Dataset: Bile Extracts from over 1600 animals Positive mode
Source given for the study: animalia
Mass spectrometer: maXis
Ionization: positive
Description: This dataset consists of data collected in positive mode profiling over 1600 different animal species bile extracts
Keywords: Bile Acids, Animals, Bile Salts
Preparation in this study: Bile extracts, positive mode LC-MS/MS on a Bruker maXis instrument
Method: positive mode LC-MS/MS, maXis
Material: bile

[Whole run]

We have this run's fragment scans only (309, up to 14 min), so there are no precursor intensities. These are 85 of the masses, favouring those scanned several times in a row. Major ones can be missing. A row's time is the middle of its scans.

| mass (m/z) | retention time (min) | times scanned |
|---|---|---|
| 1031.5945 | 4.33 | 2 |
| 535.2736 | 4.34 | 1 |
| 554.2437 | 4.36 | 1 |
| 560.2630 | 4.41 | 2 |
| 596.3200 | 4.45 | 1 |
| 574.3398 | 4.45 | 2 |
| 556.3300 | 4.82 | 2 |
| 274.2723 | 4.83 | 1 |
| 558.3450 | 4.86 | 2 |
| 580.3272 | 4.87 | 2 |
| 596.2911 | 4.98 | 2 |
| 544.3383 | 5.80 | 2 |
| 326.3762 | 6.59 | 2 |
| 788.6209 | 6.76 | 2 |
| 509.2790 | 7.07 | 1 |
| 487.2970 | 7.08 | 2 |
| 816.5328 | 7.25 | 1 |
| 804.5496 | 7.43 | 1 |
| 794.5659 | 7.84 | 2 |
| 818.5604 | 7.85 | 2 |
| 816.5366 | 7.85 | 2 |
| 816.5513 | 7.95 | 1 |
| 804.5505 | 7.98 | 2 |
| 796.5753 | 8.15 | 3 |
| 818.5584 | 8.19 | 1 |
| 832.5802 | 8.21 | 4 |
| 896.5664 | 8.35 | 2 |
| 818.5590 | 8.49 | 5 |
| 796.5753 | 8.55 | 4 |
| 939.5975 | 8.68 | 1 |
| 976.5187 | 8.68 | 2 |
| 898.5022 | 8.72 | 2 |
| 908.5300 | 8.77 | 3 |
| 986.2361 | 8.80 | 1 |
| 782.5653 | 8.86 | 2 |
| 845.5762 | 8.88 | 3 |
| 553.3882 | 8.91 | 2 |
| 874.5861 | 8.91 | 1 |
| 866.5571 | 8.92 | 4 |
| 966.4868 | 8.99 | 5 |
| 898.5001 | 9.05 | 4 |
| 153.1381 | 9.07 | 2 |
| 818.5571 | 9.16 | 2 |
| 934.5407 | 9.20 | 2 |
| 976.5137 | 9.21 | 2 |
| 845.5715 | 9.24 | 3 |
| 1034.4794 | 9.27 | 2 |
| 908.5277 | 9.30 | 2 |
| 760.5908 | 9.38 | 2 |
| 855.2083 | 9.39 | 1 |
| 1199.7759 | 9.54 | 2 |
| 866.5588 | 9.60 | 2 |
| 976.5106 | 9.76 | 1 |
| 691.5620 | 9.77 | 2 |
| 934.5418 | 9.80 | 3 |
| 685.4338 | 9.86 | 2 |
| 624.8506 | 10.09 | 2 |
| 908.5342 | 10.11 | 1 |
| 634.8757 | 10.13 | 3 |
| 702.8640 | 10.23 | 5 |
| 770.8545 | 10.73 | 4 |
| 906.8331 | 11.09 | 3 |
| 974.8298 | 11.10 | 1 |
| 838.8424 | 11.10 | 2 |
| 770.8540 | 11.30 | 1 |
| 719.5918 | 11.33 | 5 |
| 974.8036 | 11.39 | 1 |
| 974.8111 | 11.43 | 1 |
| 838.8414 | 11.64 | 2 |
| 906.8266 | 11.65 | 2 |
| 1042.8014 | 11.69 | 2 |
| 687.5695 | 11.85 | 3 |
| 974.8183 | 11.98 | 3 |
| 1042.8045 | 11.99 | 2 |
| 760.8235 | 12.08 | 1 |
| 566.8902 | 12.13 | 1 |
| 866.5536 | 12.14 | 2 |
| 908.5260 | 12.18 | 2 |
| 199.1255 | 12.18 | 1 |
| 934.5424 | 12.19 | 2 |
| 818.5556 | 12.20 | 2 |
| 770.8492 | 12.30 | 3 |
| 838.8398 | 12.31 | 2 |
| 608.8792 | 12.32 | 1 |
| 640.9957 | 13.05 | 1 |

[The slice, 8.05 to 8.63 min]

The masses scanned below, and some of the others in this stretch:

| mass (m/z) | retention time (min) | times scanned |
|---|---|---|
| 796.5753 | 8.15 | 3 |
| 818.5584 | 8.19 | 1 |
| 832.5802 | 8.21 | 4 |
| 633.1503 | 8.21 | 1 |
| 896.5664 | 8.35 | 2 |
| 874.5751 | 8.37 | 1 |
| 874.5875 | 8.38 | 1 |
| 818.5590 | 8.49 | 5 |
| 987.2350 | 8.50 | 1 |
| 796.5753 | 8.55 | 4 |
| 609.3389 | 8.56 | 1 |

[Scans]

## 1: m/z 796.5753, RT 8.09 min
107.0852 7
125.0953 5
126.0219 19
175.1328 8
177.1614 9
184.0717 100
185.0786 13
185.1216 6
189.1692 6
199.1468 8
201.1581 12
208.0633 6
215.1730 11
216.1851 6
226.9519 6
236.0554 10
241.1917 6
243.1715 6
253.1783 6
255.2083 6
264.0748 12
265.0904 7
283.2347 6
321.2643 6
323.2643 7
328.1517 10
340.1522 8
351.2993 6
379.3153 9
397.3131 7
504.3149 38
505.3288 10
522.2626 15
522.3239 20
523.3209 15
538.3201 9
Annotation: Best ion formula, uncertain: C45H83NO8P+.

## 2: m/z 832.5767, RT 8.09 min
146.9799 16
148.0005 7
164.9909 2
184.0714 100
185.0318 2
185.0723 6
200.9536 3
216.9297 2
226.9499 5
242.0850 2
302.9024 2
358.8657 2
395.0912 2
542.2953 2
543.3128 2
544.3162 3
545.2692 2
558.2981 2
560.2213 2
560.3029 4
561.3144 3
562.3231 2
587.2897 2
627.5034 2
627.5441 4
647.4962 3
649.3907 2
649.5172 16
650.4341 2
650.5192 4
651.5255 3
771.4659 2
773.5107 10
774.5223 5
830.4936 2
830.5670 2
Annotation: Fragment formulas: 773.5107 C43H75NaO8P+, 148.0005 C5H3NNaO3+. Best ion formula, uncertain: C46H84NNaO8P+. (p = 0.61) Likely class: Glycerophospholipids.

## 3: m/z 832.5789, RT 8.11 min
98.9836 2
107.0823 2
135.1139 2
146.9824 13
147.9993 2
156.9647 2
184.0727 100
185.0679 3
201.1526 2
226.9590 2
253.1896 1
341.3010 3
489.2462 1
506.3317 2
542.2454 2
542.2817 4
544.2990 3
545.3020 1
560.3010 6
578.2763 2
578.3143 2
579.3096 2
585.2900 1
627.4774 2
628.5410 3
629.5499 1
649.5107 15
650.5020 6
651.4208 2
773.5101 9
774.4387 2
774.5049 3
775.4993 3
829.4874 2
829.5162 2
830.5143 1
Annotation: Best ion formula, uncertain: C46H84NNaO8P+. (p = 0.61) Likely class: Glycerophospholipids.

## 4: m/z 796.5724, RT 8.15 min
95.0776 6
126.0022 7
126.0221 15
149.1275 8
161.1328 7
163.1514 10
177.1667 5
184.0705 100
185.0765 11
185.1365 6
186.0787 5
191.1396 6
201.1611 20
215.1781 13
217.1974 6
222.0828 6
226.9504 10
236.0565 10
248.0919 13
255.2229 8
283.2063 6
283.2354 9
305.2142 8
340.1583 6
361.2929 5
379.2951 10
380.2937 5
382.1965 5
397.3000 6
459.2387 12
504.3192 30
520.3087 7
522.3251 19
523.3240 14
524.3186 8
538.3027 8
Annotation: Best ion formula, uncertain: C45H81NO8P+. The selected precursor is its M+2 isotope peak.

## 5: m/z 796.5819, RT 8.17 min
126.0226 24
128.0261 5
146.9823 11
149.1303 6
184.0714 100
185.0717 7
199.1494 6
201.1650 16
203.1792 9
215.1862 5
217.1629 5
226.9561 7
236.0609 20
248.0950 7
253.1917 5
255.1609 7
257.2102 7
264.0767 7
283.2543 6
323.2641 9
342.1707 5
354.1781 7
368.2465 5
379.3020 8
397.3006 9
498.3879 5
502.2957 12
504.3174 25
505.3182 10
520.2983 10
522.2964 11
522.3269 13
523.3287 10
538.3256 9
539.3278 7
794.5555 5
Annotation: Fragments: 520.2983 C25H47NO8P+, 502.2957 C25H45NO7P+, 201.1650 C15H21+, 184.0714 C5H15NO4P+. Best ion formula, uncertain: C45H83NO8P+.

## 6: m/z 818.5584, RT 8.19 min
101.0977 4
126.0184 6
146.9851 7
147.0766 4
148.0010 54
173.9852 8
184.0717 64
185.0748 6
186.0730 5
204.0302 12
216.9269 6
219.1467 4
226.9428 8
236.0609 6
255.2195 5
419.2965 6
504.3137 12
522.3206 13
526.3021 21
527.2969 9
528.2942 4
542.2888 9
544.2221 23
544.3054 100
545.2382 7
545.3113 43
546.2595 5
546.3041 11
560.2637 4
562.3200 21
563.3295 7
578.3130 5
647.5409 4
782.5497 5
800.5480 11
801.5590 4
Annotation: C45H82NNaO8P+; most likely C45H82NO8P as [M+Na]+. No structure assigned. (p = 0.74) Likely class: Glycerophospholipids. This scan alone may not settle the call.

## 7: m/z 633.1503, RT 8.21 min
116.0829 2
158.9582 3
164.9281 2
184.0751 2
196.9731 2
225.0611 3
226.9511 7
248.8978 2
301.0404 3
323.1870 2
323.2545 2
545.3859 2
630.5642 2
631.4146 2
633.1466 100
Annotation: Likely siloxane background ion. This scan alone may not settle the call. (p = 0.93)

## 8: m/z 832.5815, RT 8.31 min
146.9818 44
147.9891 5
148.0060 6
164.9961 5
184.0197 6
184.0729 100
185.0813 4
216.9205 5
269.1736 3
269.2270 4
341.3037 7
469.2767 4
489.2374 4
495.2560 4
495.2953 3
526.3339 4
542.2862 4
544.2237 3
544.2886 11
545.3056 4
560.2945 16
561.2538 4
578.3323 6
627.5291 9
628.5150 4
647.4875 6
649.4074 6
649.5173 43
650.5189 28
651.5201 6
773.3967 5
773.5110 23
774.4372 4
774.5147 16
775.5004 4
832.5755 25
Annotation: Fragment formulas: 773.5110 C43H75NaO8P+, 146.9818 C2H5NaO4P+. Best ion formula, uncertain: C46H84NNaO8P+. (p = 0.61) Likely class: Glycerophospholipids.

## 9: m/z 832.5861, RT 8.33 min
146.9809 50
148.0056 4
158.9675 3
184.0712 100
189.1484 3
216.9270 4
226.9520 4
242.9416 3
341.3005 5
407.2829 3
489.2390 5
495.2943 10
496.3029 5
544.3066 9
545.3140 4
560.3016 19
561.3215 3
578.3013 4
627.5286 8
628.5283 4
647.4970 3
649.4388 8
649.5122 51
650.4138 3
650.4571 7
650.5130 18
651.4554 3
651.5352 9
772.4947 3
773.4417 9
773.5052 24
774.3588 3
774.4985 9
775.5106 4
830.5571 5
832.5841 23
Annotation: Best ion formula, uncertain: C46H84NNaO8P+. (p = 0.61) Likely class: Glycerophospholipids.

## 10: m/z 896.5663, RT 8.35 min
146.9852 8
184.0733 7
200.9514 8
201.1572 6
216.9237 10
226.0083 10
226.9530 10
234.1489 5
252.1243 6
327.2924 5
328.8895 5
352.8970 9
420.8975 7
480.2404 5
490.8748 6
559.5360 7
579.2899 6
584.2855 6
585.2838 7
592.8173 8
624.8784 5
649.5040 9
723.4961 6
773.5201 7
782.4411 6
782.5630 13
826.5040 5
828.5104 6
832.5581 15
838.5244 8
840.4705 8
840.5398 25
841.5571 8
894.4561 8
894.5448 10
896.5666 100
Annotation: Tentatively CC(CCC(=O)OC1CCC2(C)C(C1)CC(O)C1C2CCC2(C)C(C(C)CCC(=O)NCCS(=O)(=O)O)CCC12)C1CCC2C3C(O)CC4CC(O)CCC4(C)C3CCC12C or a related isomer (C50H83NO9S, [M+Na]+). (p = 0.51) Likely class: Steroids and steroid derivatives. Another ion of the same compound would help confirm this.

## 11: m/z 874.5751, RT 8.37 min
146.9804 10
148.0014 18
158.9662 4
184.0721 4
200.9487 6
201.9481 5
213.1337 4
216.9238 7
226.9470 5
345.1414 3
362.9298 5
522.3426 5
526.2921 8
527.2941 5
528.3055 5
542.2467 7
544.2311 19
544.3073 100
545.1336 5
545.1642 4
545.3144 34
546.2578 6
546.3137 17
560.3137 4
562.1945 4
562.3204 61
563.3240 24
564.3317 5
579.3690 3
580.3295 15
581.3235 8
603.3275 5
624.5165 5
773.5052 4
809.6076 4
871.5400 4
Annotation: C50H84NO9S+; most likely C50H83NO9S as [M+H]+. No structure assigned. (p = 0.81). Likely class: Steroids and steroid derivatives. This scan alone may not settle the call.
Structure candidates for C50H83NO9S [M+H]+, most likely first:
- 0.17 CC(CCC(=O)OC1CCC2(C)C(CCC3C2CC(O)C2(C)C(C(C)CCC(=O)NCCS(=O)(=O)O)CCC32)C1)C1CCC2C3C(O)CC4CC(O)CCC4(C)C3CCC12C
- 0.13 CC(CCC(=O)OC1CCC2(C)C(C1)CC(O)C1C2CCC2(C)C(C(C)CCC(=O)NCCS(=O)(=O)O)CCC12)C1CCC2C3C(O)CC4CC(O)CCC4(C)C3CCC12C
- 0.03 CC(CCC(=O)OC1CCC2(C)C(CCC3C2CC(O)C2(C)C(C(C)CCC(=O)NCCS(=O)(=O)O)CCC32)C1)C1CCC2C3CCC4CC(O)CCC4(C)C3CC(O)C12C (in silico)
- 0.67 none of these

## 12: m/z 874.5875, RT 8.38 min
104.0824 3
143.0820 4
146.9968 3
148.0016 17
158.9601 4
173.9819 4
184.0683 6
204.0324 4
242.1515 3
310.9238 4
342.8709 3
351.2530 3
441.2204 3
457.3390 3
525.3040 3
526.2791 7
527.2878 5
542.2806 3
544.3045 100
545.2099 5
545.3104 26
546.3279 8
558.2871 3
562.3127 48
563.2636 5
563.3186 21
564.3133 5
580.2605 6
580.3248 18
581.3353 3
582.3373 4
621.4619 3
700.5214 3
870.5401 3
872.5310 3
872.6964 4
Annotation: Appears at about the same time as scan 10, and the two masses fit one molecule, C50H83NO9S, as [M+Na]+ there and [M+H]+ here. The ion is then C50H84NO9S+.
Structure candidates for C50H83NO9S [M+H]+, most likely first:
- 0.17 CC(CCC(=O)OC1CCC2(C)C(CCC3C2CC(O)C2(C)C(C(C)CCC(=O)NCCS(=O)(=O)O)CCC32)C1)C1CCC2C3C(O)CC4CC(O)CCC4(C)C3CCC12C
- 0.13 CC(CCC(=O)OC1CCC2(C)C(C1)CC(O)C1C2CCC2(C)C(C(C)CCC(=O)NCCS(=O)(=O)O)CCC12)C1CCC2C3C(O)CC4CC(O)CCC4(C)C3CCC12C
- 0.03 CC(CCC(=O)OC1CCC2(C)C(CCC3C2CC(O)C2(C)C(C(C)CCC(=O)NCCS(=O)(=O)O)CCC32)C1)C1CCC2C3CCC4CC(O)CCC4(C)C3CC(O)C12C (in silico)
- 0.67 none of these

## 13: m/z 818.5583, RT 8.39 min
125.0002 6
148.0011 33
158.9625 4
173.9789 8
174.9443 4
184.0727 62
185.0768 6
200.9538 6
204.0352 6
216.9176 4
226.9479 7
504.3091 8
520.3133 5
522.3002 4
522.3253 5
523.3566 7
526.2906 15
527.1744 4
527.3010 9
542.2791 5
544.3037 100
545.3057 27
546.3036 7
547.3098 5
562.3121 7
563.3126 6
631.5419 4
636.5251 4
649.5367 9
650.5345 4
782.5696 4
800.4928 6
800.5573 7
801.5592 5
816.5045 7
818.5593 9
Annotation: Best ion formula, uncertain: C45H82NNaO8P+.

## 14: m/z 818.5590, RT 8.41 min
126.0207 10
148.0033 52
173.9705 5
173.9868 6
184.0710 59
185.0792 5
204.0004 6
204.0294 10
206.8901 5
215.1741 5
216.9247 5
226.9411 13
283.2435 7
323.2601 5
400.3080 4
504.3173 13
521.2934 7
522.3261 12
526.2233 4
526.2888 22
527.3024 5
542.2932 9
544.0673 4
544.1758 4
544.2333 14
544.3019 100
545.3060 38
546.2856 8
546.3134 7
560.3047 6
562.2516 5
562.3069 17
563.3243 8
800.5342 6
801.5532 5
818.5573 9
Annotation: Best ion formula, uncertain: C45H82NNaO8P+.

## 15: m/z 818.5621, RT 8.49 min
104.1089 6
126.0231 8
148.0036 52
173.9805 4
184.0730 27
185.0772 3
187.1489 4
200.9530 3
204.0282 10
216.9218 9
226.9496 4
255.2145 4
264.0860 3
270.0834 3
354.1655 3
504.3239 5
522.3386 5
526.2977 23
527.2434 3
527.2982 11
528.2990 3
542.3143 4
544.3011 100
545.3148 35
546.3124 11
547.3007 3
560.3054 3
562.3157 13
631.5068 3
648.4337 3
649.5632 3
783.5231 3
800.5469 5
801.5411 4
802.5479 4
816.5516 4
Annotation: Best ion formula, uncertain: C45H82NNaO8P+.

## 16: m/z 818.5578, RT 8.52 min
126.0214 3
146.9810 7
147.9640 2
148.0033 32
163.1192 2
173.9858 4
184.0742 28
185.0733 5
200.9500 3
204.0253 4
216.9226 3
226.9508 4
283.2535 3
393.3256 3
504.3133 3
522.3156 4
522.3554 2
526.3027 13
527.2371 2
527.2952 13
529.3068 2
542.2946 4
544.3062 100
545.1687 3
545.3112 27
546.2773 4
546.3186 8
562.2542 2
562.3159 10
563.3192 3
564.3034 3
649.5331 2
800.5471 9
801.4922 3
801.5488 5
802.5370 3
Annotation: Best ion formula, uncertain: C45H82NNaO8P+.

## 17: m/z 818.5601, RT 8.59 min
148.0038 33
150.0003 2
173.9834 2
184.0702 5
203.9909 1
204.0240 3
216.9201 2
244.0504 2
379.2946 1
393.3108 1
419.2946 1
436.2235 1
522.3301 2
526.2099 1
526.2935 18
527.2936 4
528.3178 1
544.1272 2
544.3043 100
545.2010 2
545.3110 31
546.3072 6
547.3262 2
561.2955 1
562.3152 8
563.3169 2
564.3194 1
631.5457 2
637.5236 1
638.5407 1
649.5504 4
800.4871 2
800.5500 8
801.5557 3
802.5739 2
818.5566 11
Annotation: Best ion formula, uncertain: C45H82NNaO8P+.

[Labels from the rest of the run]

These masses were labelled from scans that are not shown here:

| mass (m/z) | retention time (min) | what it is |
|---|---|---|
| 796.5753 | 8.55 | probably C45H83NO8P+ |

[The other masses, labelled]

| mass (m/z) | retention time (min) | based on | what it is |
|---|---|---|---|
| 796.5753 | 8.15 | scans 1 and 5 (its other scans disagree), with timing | probably [M+H]+ of the molecule that gives 818.5584 (C45H82NO8P) |
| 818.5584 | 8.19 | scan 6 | probably C45H82NO8P [M+Na]+ |
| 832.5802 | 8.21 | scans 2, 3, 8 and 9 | tentatively C46H84NNaO8P+ |
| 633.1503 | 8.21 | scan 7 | probably a siloxane background ion |
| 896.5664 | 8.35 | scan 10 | tentatively CC(CCC(=O)OC1CCC2(C)C(C1)CC(O)C1C2CCC2(C)C(C(C)CCC(=O)NCCS(=O)(=O)O)CCC12)C1CCC2C3C(O)CC4CC(O)CCC4(C)C3CCC12C or an isomer, C50H83NO9S [M+Na]+ |
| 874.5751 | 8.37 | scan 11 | probably C50H83NO9S [M+H]+ |
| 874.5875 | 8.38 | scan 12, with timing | probably [M+H]+ of the molecule that gives 896.5664 (C50H83NO9S) |
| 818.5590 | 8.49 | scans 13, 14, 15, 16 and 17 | tentatively C45H82NNaO8P+ |
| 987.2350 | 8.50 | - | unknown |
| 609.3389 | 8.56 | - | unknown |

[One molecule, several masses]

- At 8.19 min, 2 masses probably come from one molecule, C45H82NO8P: 818.5584 [M+Na]+ and 796.5753 [M+H]+.
- At 8.35 min, 2 masses probably come from one molecule, tentatively CC(CCC(=O)OC1CCC2(C)C(C1)CC(O)C1C2CCC2(C)C(C(C)CCC(=O)NCCS(=O)(=O)O)CCC12)C1CCC2C3C(O)CC4CC(O)CCC4(C)C3CCC12C or an isomer (C50H83NO9S): 896.5664 [M+Na]+ and 874.5875 [M+H]+.